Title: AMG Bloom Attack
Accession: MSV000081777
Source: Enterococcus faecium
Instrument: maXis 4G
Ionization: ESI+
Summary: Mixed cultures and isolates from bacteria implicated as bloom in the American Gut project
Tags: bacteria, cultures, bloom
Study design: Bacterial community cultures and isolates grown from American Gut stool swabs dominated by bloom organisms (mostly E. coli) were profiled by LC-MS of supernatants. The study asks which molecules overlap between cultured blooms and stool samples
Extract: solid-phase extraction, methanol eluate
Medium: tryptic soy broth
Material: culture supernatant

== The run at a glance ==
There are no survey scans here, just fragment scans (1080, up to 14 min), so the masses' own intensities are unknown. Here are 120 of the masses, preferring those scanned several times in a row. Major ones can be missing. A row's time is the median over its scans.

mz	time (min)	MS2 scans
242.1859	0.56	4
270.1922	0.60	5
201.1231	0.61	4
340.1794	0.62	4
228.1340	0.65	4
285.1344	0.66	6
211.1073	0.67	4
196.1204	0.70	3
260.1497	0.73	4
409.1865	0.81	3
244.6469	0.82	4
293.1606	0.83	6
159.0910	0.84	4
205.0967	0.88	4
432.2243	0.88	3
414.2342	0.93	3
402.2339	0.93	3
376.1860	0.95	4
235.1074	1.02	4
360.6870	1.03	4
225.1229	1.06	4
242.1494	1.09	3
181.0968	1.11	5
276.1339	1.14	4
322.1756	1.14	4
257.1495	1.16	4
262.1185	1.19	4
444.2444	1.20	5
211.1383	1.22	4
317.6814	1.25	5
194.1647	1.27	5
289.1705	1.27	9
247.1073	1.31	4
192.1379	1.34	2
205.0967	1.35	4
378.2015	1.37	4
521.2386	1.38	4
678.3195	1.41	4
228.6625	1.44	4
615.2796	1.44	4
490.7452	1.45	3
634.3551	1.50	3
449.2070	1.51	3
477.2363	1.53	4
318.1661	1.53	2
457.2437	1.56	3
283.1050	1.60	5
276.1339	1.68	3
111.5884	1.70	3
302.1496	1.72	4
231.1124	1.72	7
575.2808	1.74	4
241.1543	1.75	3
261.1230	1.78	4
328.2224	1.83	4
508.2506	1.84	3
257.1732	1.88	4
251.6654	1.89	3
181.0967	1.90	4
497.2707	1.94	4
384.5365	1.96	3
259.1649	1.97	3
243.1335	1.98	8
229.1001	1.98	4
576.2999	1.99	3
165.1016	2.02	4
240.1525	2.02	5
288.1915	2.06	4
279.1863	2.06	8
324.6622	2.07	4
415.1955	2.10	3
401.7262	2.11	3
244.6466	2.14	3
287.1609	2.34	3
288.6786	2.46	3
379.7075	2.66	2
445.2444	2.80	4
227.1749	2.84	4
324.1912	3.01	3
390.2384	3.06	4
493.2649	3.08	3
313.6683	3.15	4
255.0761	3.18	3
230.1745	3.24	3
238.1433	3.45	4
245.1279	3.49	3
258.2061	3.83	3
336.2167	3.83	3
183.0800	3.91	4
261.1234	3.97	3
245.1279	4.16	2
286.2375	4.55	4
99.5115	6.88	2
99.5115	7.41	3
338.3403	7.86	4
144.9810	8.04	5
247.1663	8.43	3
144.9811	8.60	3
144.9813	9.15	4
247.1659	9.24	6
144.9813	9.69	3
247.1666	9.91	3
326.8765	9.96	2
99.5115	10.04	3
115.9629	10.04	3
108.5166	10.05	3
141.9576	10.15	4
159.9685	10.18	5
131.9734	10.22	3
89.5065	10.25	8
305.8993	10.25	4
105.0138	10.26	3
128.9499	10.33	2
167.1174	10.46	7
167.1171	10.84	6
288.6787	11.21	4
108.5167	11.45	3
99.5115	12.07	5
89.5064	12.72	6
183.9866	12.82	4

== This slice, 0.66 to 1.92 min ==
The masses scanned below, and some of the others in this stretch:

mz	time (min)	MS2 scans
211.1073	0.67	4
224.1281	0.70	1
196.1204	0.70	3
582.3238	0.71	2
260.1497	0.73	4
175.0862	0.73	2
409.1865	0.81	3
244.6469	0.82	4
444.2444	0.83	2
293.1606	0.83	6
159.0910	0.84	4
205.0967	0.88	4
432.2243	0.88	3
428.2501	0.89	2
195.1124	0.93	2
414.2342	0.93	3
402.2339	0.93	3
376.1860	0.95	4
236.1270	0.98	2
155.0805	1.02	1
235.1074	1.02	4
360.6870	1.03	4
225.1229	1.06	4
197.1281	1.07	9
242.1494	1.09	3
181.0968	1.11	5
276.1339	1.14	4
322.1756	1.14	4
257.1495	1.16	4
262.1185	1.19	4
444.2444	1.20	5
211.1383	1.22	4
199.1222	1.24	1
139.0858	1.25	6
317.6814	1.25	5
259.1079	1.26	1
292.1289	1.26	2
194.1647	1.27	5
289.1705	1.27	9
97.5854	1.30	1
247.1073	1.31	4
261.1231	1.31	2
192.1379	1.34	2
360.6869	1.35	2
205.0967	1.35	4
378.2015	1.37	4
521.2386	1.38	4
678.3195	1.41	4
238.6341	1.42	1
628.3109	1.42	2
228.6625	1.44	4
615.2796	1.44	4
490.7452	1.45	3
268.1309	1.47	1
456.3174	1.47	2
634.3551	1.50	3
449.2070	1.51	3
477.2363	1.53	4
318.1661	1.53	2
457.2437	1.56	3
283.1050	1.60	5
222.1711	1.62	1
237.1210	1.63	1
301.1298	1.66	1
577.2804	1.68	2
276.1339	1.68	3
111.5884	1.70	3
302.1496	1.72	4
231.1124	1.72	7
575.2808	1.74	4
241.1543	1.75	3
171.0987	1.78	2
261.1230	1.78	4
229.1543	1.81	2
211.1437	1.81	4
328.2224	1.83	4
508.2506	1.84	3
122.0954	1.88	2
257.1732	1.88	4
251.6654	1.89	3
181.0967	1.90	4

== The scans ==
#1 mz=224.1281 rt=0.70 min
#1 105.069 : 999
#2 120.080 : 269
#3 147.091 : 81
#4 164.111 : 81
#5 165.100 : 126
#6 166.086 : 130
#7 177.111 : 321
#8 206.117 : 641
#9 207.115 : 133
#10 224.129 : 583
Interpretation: Composition C12H18NO3+; not identified further.
Assigned peaks: 224.129 C12H18NO3+ (precursor); 206.117 C12H16NO2+ (H2O lost); 166.086 C9H12NO2+ (C3H6O lost); 120.080 C8H10N+; 105.069 C8H9+

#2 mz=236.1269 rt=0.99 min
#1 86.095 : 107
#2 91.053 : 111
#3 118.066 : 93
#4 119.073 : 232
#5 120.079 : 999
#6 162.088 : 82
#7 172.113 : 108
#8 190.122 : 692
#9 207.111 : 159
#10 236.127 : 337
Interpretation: Ion C13H18NO3+, likely [M+H]+ of C13H17NO3; structure open. Likely class: Carboxylic acids and derivatives.
Assigned peaks: 236.127 C13H18NO3+ (precursor); 190.122 C12H16NO+ (CH2O2 lost); 172.113 C12H14N+ (CH2O2 + H2O lost); 120.079 C8H10N+; 118.066 C8H8N+; 91.053 C7H7+; 86.095 C5H12N+

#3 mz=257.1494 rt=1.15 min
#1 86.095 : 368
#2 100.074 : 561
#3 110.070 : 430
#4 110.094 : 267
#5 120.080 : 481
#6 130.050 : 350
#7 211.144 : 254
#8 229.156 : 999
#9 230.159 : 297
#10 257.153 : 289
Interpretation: Ion C12H21N2O4+, likely [M+H]+ of C12H20N2O4; structure open. This scan alone may not settle the call.
Assigned peaks: 229.156 C11H21N2O3+ (CO lost); 211.144 C11H19N2O2+ (CH2O2 lost); 130.050 C5H8NO3+; 120.080 C8H10N+; 100.074 C5H10NO+; 86.095 C5H12N+

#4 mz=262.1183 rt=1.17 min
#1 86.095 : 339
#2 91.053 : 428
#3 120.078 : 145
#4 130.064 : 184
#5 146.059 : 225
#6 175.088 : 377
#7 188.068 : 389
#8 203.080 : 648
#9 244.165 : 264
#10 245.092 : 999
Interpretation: Ion C13H16N3O3+, likely [M+H]+ of C13H15N3O3; structure open.
Structure candidates for C13H15N3O3 [M+H]+, most likely first: 2-[(2S,5S)-5-benzyl-3,6-dioxopiperazin-2-yl]acetamide, NC(=O)CC1NC(=O)C(Cc2ccccc2)NC1=O (in silico) 0.21; other 0.79
Assigned peaks: 245.092 C13H13N2O3+ (NH3 lost); 203.080 C11H11N2O2+ (C2H5NO lost); 175.088 C10H11N2O+ (C3H5NO2 lost); 146.059 C9H8NO+; 130.064 C9H8N+; 91.053 C7H7+; 86.095 C5H12N+

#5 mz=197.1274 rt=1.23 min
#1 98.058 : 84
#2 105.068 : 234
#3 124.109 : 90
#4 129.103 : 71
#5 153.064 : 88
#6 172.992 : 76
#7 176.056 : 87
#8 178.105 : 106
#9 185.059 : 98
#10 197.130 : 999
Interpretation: Best ion formula, uncertain: C10H17N2O2+. This scan alone may not settle the call.

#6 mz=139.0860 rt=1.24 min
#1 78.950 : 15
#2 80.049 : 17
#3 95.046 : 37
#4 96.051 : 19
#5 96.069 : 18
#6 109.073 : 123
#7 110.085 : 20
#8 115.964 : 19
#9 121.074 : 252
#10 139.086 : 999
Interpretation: Ion C7H11N2O+, likely [M+H]+ of C7H10N2O; structure open. This scan alone may not settle the call.
Assigned peaks: 139.086 C7H11N2O+ (precursor); 121.074 C7H9N2+ (H2O lost); 80.049 C5H6N+ (C2H5NO lost)

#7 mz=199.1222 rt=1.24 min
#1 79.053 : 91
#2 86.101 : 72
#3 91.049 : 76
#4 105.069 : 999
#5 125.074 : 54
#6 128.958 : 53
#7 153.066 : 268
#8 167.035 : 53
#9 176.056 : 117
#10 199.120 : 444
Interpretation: [M]+ of C13H15N2; best candidate, uncertain: 1-[(3-methylphenyl)methyl]pyridin-1-ium-2-amine, Cc1cccc(C[n+]2ccccc2N)c1. Likely class: Benzene and substituted derivatives. This scan alone may not settle the call.
Structure candidates, most likely first: 1-[(3-methylphenyl)methyl]pyridin-1-ium-2-amine, Cc1cccc(C[n+]2ccccc2N)c1 as [M]+ 0.59; 1-[(3-methylphenyl)methyl]pyridin-4-imine, Cc1cccc(Cn2ccc(=N)cc2)c1 as [M]+ 0.09; other 0.32
Assigned peaks: 199.120 C13H15N2+ (precursor); 105.069 C8H9+ (C5H6N2 lost); 79.053 C6H7+

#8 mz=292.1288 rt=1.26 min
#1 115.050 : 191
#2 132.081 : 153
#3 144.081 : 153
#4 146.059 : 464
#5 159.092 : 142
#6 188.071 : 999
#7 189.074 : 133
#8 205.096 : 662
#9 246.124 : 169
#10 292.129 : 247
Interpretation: Likely NC(CO)C(=O)NC(Cc1c[nH]c2ccccc12)C(=O)O or a close isomer (C14H17N3O4, [M+H]+). Likely class: Carboxylic acids and derivatives.
Assigned peaks: 292.129 C14H18N3O4+ (precursor); 246.124 C13H16N3O2+ (CH2O2 lost); 205.096 C11H13N2O2+ (C3H5NO2 lost); 188.071 C11H10NO2+; 159.092 C10H11N2+; 146.059 C9H8NO+; 144.081 C10H10N+; 132.081 C9H10N+; 115.050 C4H7N2O2+

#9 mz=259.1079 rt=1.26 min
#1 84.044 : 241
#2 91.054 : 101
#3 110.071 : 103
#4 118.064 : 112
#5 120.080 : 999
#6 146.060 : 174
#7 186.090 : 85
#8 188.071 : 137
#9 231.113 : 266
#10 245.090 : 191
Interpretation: Best ion formula, uncertain: C14H15N2O3+.
Assigned peaks: 245.090 C13H13N2O3+ (CH2 lost); 231.113 C13H15N2O2+ (CO lost); 188.071 C11H10NO2+ (C3H5NO lost); 186.090 C12H12NO+ (C2H3NO2 lost); 146.060 C9H8NO+; 120.080 C8H10N+; 118.064 C8H8N+; 91.054 C7H7+; 84.044 C4H6NO+

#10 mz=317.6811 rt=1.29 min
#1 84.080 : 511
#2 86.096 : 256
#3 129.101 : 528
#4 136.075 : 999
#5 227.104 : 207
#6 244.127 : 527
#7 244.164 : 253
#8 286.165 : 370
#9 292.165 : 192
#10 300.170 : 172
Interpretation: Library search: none. Formula: undetermined. By mass alone: 86.096 C5H12N+, 84.080 C5H10N+. Possible markers: 86.096 (leucine or isoleucine immonium), 84.080 (lysine or pipecolate immonium).

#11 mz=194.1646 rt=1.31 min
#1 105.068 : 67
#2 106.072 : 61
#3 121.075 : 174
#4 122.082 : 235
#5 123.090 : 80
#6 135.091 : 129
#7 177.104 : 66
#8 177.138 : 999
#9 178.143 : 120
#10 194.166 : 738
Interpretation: Ion C11H20N3+, likely [M+H]+ of C11H19N3; structure open. Likely class: Diazines.
Assigned peaks: 194.166 C11H20N3+ (precursor); 177.138 C11H17N2+ (NH3 lost); 135.091 C8H11N2+ (C3H9N lost); 121.075 C7H9N2+ (C4H11N lost); 105.068 C8H9+ (C3H11N3 lost)

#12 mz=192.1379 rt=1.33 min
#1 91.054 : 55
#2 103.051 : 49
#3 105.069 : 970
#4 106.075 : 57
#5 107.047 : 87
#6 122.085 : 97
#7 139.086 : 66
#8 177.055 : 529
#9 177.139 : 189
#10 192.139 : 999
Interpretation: Composition C12H18NO+; not identified further. This scan alone may not settle the call.
Assigned peaks: 192.139 C12H18NO+ (precursor); 105.069 C8H9+ (C4H9NO lost); 91.054 C7H7+

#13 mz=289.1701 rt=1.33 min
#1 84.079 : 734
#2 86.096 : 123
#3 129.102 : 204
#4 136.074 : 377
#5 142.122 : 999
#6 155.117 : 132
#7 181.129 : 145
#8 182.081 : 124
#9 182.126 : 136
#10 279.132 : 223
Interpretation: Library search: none. Formula: undetermined. By mass alone: 86.096 C5H12N+, 84.079 C5H10N+. Possible markers: 84.079 (lysine or pipecolate immonium).

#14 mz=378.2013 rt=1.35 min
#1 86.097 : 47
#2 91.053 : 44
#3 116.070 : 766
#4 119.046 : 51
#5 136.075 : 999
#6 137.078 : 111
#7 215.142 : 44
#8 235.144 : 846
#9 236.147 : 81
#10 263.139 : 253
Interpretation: Ion C19H28N3O5+, likely [M+H]+ of C19H27N3O5; structure open. Likely class: Carboxylic acids and derivatives.
Structure candidates for C19H27N3O5 [M+H]+, most likely first: Val-Tyr-Pro, CC(C)C(N)C(=O)NC(Cc1ccc(O)cc1)C(=O)N1CCCC1C(=O)O 0.27; Tyr-Val-Pro, CC(C)C(NC(=O)C(N)Cc1ccc(O)cc1)C(=O)N1CCCC1C(=O)O 0.20; other 0.53
Assigned peaks: 263.139 C14H19N2O3+; 235.144 C13H19N2O2+; 215.142 C15H19O+; 136.075 C8H10NO+; 119.046 C3H7N2O3+; 116.070 C5H10NO2+; 91.053 C7H7+; 86.097 C5H12N+

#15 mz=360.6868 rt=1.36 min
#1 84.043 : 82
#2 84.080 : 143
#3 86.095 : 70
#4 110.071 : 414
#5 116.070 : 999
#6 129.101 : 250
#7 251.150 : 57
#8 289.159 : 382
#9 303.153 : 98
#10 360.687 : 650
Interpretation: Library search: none. Formula: undetermined. By mass alone: 116.070 C5H10NO2+, 86.095 C5H12N+, 84.080 C5H10N+.

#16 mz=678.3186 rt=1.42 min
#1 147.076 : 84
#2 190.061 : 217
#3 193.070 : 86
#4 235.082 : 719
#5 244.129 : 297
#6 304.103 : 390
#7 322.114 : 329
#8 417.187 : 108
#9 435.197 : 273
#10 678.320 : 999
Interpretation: Best ion formula, uncertain: C29H44N9O10+.
Assigned peaks: 678.320 C29H44N9O10+ (precursor); 190.061 C9H8N3O2+; 147.076 C5H11N2O3+

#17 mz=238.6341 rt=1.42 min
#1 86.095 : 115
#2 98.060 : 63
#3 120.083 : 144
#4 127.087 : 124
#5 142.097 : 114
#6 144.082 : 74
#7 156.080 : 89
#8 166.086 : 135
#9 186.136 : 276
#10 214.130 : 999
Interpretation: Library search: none. Formula: undetermined.

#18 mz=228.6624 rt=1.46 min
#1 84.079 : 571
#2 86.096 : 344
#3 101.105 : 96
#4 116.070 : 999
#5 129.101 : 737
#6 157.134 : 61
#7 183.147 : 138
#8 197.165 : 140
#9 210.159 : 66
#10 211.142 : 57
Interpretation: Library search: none. Formula: undetermined.

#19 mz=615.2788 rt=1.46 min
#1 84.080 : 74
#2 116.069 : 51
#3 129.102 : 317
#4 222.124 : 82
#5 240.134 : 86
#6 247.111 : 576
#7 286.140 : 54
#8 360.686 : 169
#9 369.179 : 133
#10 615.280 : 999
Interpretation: Ion C26H43N6O9S+, likely [M+H]+ of C26H42N6O9S; structure open.
Assigned peaks: 615.280 C26H43N6O9S+ (precursor); 240.134 C11H18N3O3+; 222.124 C11H16N3O2+; 129.102 C6H13N2O+; 116.069 C5H10NO2+; 84.080 C5H10N+

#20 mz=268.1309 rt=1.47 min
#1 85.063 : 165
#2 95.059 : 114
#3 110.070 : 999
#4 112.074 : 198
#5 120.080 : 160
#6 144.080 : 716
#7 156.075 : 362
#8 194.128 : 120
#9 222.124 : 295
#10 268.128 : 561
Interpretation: Ion C12H18N3O4+, likely [M+H]+ of C12H17N3O4; structure open.
Assigned peaks: 268.128 C12H18N3O4+ (precursor); 222.124 C11H16N3O2+ (CH2O2 lost); 194.128 C10H16N3O+ (C2H2O3 lost); 156.075 C6H10N3O2+; 144.080 C10H10N+; 120.080 C8H10N+; 110.070 C5H8N3+; 95.059 C5H7N2+

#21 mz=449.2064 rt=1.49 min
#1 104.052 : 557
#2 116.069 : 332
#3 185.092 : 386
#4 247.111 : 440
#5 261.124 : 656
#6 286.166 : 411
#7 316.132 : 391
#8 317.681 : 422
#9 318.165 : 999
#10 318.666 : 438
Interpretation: Best ion formula, uncertain: C18H33N4O7S+. This scan alone may not settle the call.
Structure candidates for C18H32N4O7S [M+H]+, most likely first: CSCCC(NC(=O)C(NC(=O)C(N)C(C)O)C(C)O)C(=O)N1CCCC1C(=O)O 0.24; other 0.76
Assigned peaks: 286.166 C14H24NO5+; 261.124 C11H21N2O3S+; 247.111 C10H19N2O3S+; 185.092 C8H13N2O3+; 116.069 C5H10NO2+; 104.052 C4H10NS+

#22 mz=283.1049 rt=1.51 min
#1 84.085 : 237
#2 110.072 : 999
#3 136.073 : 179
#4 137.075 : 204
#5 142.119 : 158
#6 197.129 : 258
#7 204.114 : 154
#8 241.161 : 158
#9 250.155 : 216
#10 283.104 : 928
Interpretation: Composition C14H16N2NaO3+; not identified further. Another ion of the same compound would help confirm this.

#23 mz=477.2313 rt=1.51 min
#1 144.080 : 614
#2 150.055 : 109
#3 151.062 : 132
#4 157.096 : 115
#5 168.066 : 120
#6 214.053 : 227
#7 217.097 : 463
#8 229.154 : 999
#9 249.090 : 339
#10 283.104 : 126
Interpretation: Best ion formula, uncertain: C21H34N4NaO7+. Another ion of the same compound would help confirm this.
Assigned peaks: 168.066 C8H10NO3+; 157.096 C7H13N2O2+; 150.055 C8H8NO2+; 144.080 C10H10N+

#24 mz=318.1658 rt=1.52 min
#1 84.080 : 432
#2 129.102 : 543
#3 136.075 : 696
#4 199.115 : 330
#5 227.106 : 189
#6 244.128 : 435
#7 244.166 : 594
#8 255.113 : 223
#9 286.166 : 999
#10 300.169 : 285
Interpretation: Best ion formula, uncertain: C13H24N3O6+. The call may need more than this one scan.
Structure candidates for C13H23N3O6 [M+H]+, most likely first: Leu-Asp-Ala, CC(C)CC(N)C(=O)NC(CC(=O)O)C(=O)NC(C)C(=O)O 0.11; Ile-Asp-Ala, CCC(C)C(N)C(=O)NC(CC(=O)O)C(=O)NC(C)C(=O)O 0.06; other 0.83
Assigned peaks: 244.166 C11H22N3O3+ (C2H2O3 lost); 244.128 C10H18N3O4+ (C3H6O2 lost); 136.075 C8H10NO+; 129.102 C6H13N2O+; 84.080 C5H10N+

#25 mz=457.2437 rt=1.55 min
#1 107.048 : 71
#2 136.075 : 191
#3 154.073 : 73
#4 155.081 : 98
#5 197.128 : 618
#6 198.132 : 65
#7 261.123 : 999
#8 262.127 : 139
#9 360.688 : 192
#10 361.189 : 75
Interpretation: Tentatively Mabetailiamide, CC(C)C1NC(=O)C2CCCN2C(=O)C(Cc2ccc(O)cc2)NC(=O)C2CCCN2C1=O or a related isomer (C24H32N4O5, [M+H]+).
Assigned peaks: 261.123 C14H17N2O3+; 197.128 C10H17N2O2+; 155.081 C7H11N2O2+; 136.075 C8H10NO+; 107.048 C7H7O+

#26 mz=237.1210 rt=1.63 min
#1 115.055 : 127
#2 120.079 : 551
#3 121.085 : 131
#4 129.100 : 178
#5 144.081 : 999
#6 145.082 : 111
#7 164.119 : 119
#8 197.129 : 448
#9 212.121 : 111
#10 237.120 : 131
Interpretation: Best ion formula, uncertain: C12H17N2O3+. This scan alone may not settle the call.
Assigned peaks: 144.081 C10H10N+ (C2H7NO3 lost); 120.079 C8H10N+; 115.055 C9H7+

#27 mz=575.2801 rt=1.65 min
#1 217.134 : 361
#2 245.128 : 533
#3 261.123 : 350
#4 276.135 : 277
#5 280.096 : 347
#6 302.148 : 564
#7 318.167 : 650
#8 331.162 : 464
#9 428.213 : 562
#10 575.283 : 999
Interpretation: Ion C27H39N6O8+, likely [M+H]+ of C27H38N6O8; structure open.
Structure candidates for C27H38N6O8 [M+H]+, most likely first: NC(=O)CCC(NC(=O)C1CCCN1C(=O)C1CCCN1C(=O)C(N)Cc1ccccc1)C(=O)NC(CO)C(=O)O 0.48; other 0.52
Assigned peaks: 575.283 C27H39N6O8+ (precursor); 302.148 C16H20N3O3+; 280.096 C17H14NO3+; 261.123 C14H17N2O3+; 245.128 C14H17N2O2+; 217.134 C13H17N2O+

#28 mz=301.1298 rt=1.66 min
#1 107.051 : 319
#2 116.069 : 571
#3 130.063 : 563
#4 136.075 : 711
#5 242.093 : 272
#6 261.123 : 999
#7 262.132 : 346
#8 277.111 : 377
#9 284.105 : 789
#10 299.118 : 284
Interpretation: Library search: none. Ranked ion formulas (unconfirmed): C14H22ClN2O3+ 0.09. By mass alone: 116.069 C5H10NO2+.

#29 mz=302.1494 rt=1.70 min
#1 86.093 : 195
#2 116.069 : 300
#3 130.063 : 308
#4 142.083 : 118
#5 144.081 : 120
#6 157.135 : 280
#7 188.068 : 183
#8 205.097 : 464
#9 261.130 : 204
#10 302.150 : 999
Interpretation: Best ion formula, uncertain: C16H20N3O3+. This scan alone may not settle the call.

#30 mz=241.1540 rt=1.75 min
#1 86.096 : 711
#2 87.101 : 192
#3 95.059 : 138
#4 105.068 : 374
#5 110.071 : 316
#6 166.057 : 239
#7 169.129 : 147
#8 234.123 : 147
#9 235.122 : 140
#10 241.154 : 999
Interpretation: Composition C12H21N2O3+; not identified further. This scan alone may not settle the call.

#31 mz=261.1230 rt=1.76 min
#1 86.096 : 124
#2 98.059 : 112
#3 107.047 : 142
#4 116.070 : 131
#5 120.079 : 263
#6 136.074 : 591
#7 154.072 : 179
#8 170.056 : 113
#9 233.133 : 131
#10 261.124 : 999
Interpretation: Likely cyclo(tyrosyl-prolyl), O=C1NC(Cc2ccc(O)cc2)C(=O)N2CCCC12 or a close isomer (C14H16N2O3, [M+H]+). Likely class: Carboxylic acids and derivatives.
Assigned peaks: 261.124 C14H17N2O3+ (precursor); 136.074 C8H10NO+; 120.079 C8H10N+; 116.070 C5H10NO2+; 107.047 C7H7O+; 98.059 C5H8NO+; 86.096 C5H12N+

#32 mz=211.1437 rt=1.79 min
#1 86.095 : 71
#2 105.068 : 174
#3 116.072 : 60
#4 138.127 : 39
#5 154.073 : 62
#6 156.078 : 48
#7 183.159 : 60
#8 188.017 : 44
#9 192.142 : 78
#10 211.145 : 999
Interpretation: Best ion formula, uncertain: C11H19N2O2+. This scan alone may not settle the call.

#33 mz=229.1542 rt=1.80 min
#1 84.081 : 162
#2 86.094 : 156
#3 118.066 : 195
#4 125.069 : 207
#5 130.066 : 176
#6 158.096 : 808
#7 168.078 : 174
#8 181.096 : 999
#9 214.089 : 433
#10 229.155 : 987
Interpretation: Ion C11H21N2O3+, likely [M+H]+ of C11H20N2O3; structure open. Likely class: Carboxylic acids and derivatives. This scan alone may not settle the call.
Assigned peaks: 229.155 C11H21N2O3+ (precursor); 181.096 C9H13N2O2+; 158.096 C11H12N+; 130.066 C9H8N+; 125.069 C6H9N2O+; 118.066 C8H8N+; 84.081 C5H10N+

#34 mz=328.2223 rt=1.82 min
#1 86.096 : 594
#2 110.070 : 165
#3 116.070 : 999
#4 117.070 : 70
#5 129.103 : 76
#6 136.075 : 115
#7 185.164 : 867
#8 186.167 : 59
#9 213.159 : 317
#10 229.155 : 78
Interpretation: Ion C16H30N3O4+, likely [M+H]+ of C16H29N3O4; structure open. Likely class: Carboxylic acids and derivatives.
Structure candidates for C16H29N3O4 [M+H]+, most likely first: Ile-Val-Pro, CCC(C)C(N)C(=O)NC(C(=O)N1CCCC1C(=O)O)C(C)C 0.10; Val-Ile-Pro, CCC(C)C(NC(=O)C(N)C(C)C)C(=O)N1CCCC1C(=O)O 0.08; Leu-Val-Pro, CC(C)CC(N)C(=O)NC(C(=O)N1CCCC1C(=O)O)C(C)C 0.06; Val-Leu-Pro, CC(C)CC(NC(=O)C(N)C(C)C)C(=O)N1CCCC1C(=O)O 0.04; other 0.72
Assigned peaks: 229.155 C11H21N2O3+ (C5H9NO lost); 213.159 C11H21N2O2+; 185.164 C10H21N2O+; 136.075 C8H10NO+; 129.103 C6H13N2O+; 116.070 C5H10NO2+; 110.070 C5H8N3+; 86.096 C5H12N+

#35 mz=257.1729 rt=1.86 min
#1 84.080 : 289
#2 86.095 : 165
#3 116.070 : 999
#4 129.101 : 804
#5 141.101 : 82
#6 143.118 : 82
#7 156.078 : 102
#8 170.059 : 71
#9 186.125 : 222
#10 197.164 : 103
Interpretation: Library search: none. Formula: undetermined. By mass alone: 86.095 C5H12N+, 84.080 C5H10N+. Possible markers: 86.095 (leucine or isoleucine immonium), 84.080 (lysine or pipecolate immonium).

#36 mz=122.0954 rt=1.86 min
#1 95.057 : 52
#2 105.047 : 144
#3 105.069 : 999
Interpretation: Composition C8H12N+; not identified further. This scan alone may not settle the call.
Assigned peaks: 105.069 C8H9+ (NH3 lost)

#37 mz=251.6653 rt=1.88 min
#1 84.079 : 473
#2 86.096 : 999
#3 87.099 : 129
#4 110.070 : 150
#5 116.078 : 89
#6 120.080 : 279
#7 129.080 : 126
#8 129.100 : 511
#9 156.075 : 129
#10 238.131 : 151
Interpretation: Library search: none. Formula: undetermined.

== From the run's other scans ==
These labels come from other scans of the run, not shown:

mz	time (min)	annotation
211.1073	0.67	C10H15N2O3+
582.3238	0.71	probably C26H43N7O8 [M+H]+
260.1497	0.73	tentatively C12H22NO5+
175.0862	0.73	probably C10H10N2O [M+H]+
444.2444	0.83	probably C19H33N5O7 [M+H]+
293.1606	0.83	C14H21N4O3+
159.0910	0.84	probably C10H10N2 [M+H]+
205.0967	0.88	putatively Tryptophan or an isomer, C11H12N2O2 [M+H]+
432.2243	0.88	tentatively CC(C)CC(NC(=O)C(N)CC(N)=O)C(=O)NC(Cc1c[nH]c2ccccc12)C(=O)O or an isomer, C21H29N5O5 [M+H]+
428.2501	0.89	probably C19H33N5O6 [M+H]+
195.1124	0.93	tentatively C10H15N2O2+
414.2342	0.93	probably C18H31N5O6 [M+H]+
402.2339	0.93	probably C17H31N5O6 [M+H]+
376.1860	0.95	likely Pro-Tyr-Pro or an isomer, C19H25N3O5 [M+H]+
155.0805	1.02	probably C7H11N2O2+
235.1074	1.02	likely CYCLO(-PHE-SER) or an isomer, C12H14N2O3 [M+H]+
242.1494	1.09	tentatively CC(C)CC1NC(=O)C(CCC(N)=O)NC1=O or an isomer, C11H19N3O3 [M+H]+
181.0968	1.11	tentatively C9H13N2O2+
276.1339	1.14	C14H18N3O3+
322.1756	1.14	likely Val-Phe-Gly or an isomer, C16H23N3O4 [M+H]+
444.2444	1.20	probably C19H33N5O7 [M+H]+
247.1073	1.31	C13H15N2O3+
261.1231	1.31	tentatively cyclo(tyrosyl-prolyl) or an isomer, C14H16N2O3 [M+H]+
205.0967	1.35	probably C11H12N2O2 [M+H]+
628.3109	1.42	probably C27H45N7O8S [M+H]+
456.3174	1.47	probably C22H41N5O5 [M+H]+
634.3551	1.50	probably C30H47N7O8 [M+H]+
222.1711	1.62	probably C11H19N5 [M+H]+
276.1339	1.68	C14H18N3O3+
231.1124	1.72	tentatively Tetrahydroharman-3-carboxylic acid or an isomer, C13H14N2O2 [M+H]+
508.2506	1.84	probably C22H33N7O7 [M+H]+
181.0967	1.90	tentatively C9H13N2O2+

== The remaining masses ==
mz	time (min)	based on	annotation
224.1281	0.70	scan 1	C12H18NO3+
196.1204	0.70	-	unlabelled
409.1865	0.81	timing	probably [2M+H]+ of the molecule that gives 205.0967 (putatively Tryptophan or an isomer)
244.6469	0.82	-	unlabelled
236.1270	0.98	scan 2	probably C13H17NO3 [M+H]+
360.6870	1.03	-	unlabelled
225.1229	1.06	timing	probably [M+H-NH3]+ of the molecule that gives 242.1494 (tentatively CC(C)CC1NC(=O)C(CCC(N)=O)NC1=O or an isomer)
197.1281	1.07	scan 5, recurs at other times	tentatively C10H17N2O2+ (perhaps background, or a peak's tail)
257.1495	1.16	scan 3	probably C12H20N2O4 [M+H]+
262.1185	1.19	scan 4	probably C13H15N3O3 [M+H]+
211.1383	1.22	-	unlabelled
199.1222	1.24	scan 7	tentatively 1-[(3-methylphenyl)methyl]pyridin-1-ium-2-amine, C13H15N2 [M]+
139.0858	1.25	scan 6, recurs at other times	probably C7H10N2O [M+H]+ (perhaps background, or a peak's tail)
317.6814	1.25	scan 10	unlabelled
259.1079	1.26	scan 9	tentatively C14H15N2O3+
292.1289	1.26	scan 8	likely NC(CO)C(=O)NC(Cc1c[nH]c2ccccc12)C(=O)O or an isomer, C14H17N3O4 [M+H]+
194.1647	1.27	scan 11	probably C11H19N3 [M+H]+
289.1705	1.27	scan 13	unlabelled
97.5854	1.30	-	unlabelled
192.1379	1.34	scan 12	probably C12H18NO+
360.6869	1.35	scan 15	unlabelled
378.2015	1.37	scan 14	probably C19H27N3O5 [M+H]+
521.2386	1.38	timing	probably [2M+H]+ of the molecule that gives 261.1231 (tentatively cyclo(tyrosyl-prolyl) or an isomer)
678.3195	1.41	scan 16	tentatively C29H44N9O10+
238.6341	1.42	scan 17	unlabelled
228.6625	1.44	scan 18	unlabelled
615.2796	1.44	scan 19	probably C26H42N6O9S [M+H]+
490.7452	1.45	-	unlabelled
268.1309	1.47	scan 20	probably C12H17N3O4 [M+H]+
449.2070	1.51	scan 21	tentatively C18H33N4O7S+
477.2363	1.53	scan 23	tentatively C21H34N4NaO7+
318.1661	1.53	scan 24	tentatively C13H24N3O6+
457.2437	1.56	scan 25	tentatively Mabetailiamide or an isomer, C24H32N4O5 [M+H]+
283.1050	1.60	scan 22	probably C14H16N2NaO3+
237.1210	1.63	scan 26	tentatively C12H17N2O3+
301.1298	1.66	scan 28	unlabelled
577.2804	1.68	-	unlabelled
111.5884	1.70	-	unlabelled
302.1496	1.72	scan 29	tentatively C16H20N3O3+
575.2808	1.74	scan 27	probably C27H38N6O8 [M+H]+
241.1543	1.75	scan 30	probably C12H21N2O3+
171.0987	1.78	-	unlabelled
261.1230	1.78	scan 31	likely cyclo(tyrosyl-prolyl) or an isomer, C14H16N2O3 [M+H]+
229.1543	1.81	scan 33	probably C11H20N2O3 [M+H]+
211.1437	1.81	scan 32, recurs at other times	tentatively C11H19N2O2+ (perhaps background, or a peak's tail)
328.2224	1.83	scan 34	probably C16H29N3O4 [M+H]+
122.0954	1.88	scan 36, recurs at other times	probably C8H12N+ (perhaps background, or a peak's tail)
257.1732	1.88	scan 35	unlabelled
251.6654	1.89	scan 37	unlabelled

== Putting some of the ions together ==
- At 0.88 min, 2 masses probably come from one molecule, putatively Tryptophan or an isomer (C11H12N2O2): 205.0967 [M+H]+ and 409.1865 [2M+H]+.
- At 1.09 min, 2 masses probably come from one molecule, tentatively CC(C)CC1NC(=O)C(CCC(N)=O)NC1=O or an isomer (C11H19N3O3): 242.1494 [M+H]+ and 225.1229 [M+H-NH3]+.
- At 1.31 min, 2 masses probably come from one molecule, tentatively cyclo(tyrosyl-prolyl) or an isomer (C14H16N2O3): 261.1231 [M+H]+ and 521.2386 [2M+H]+.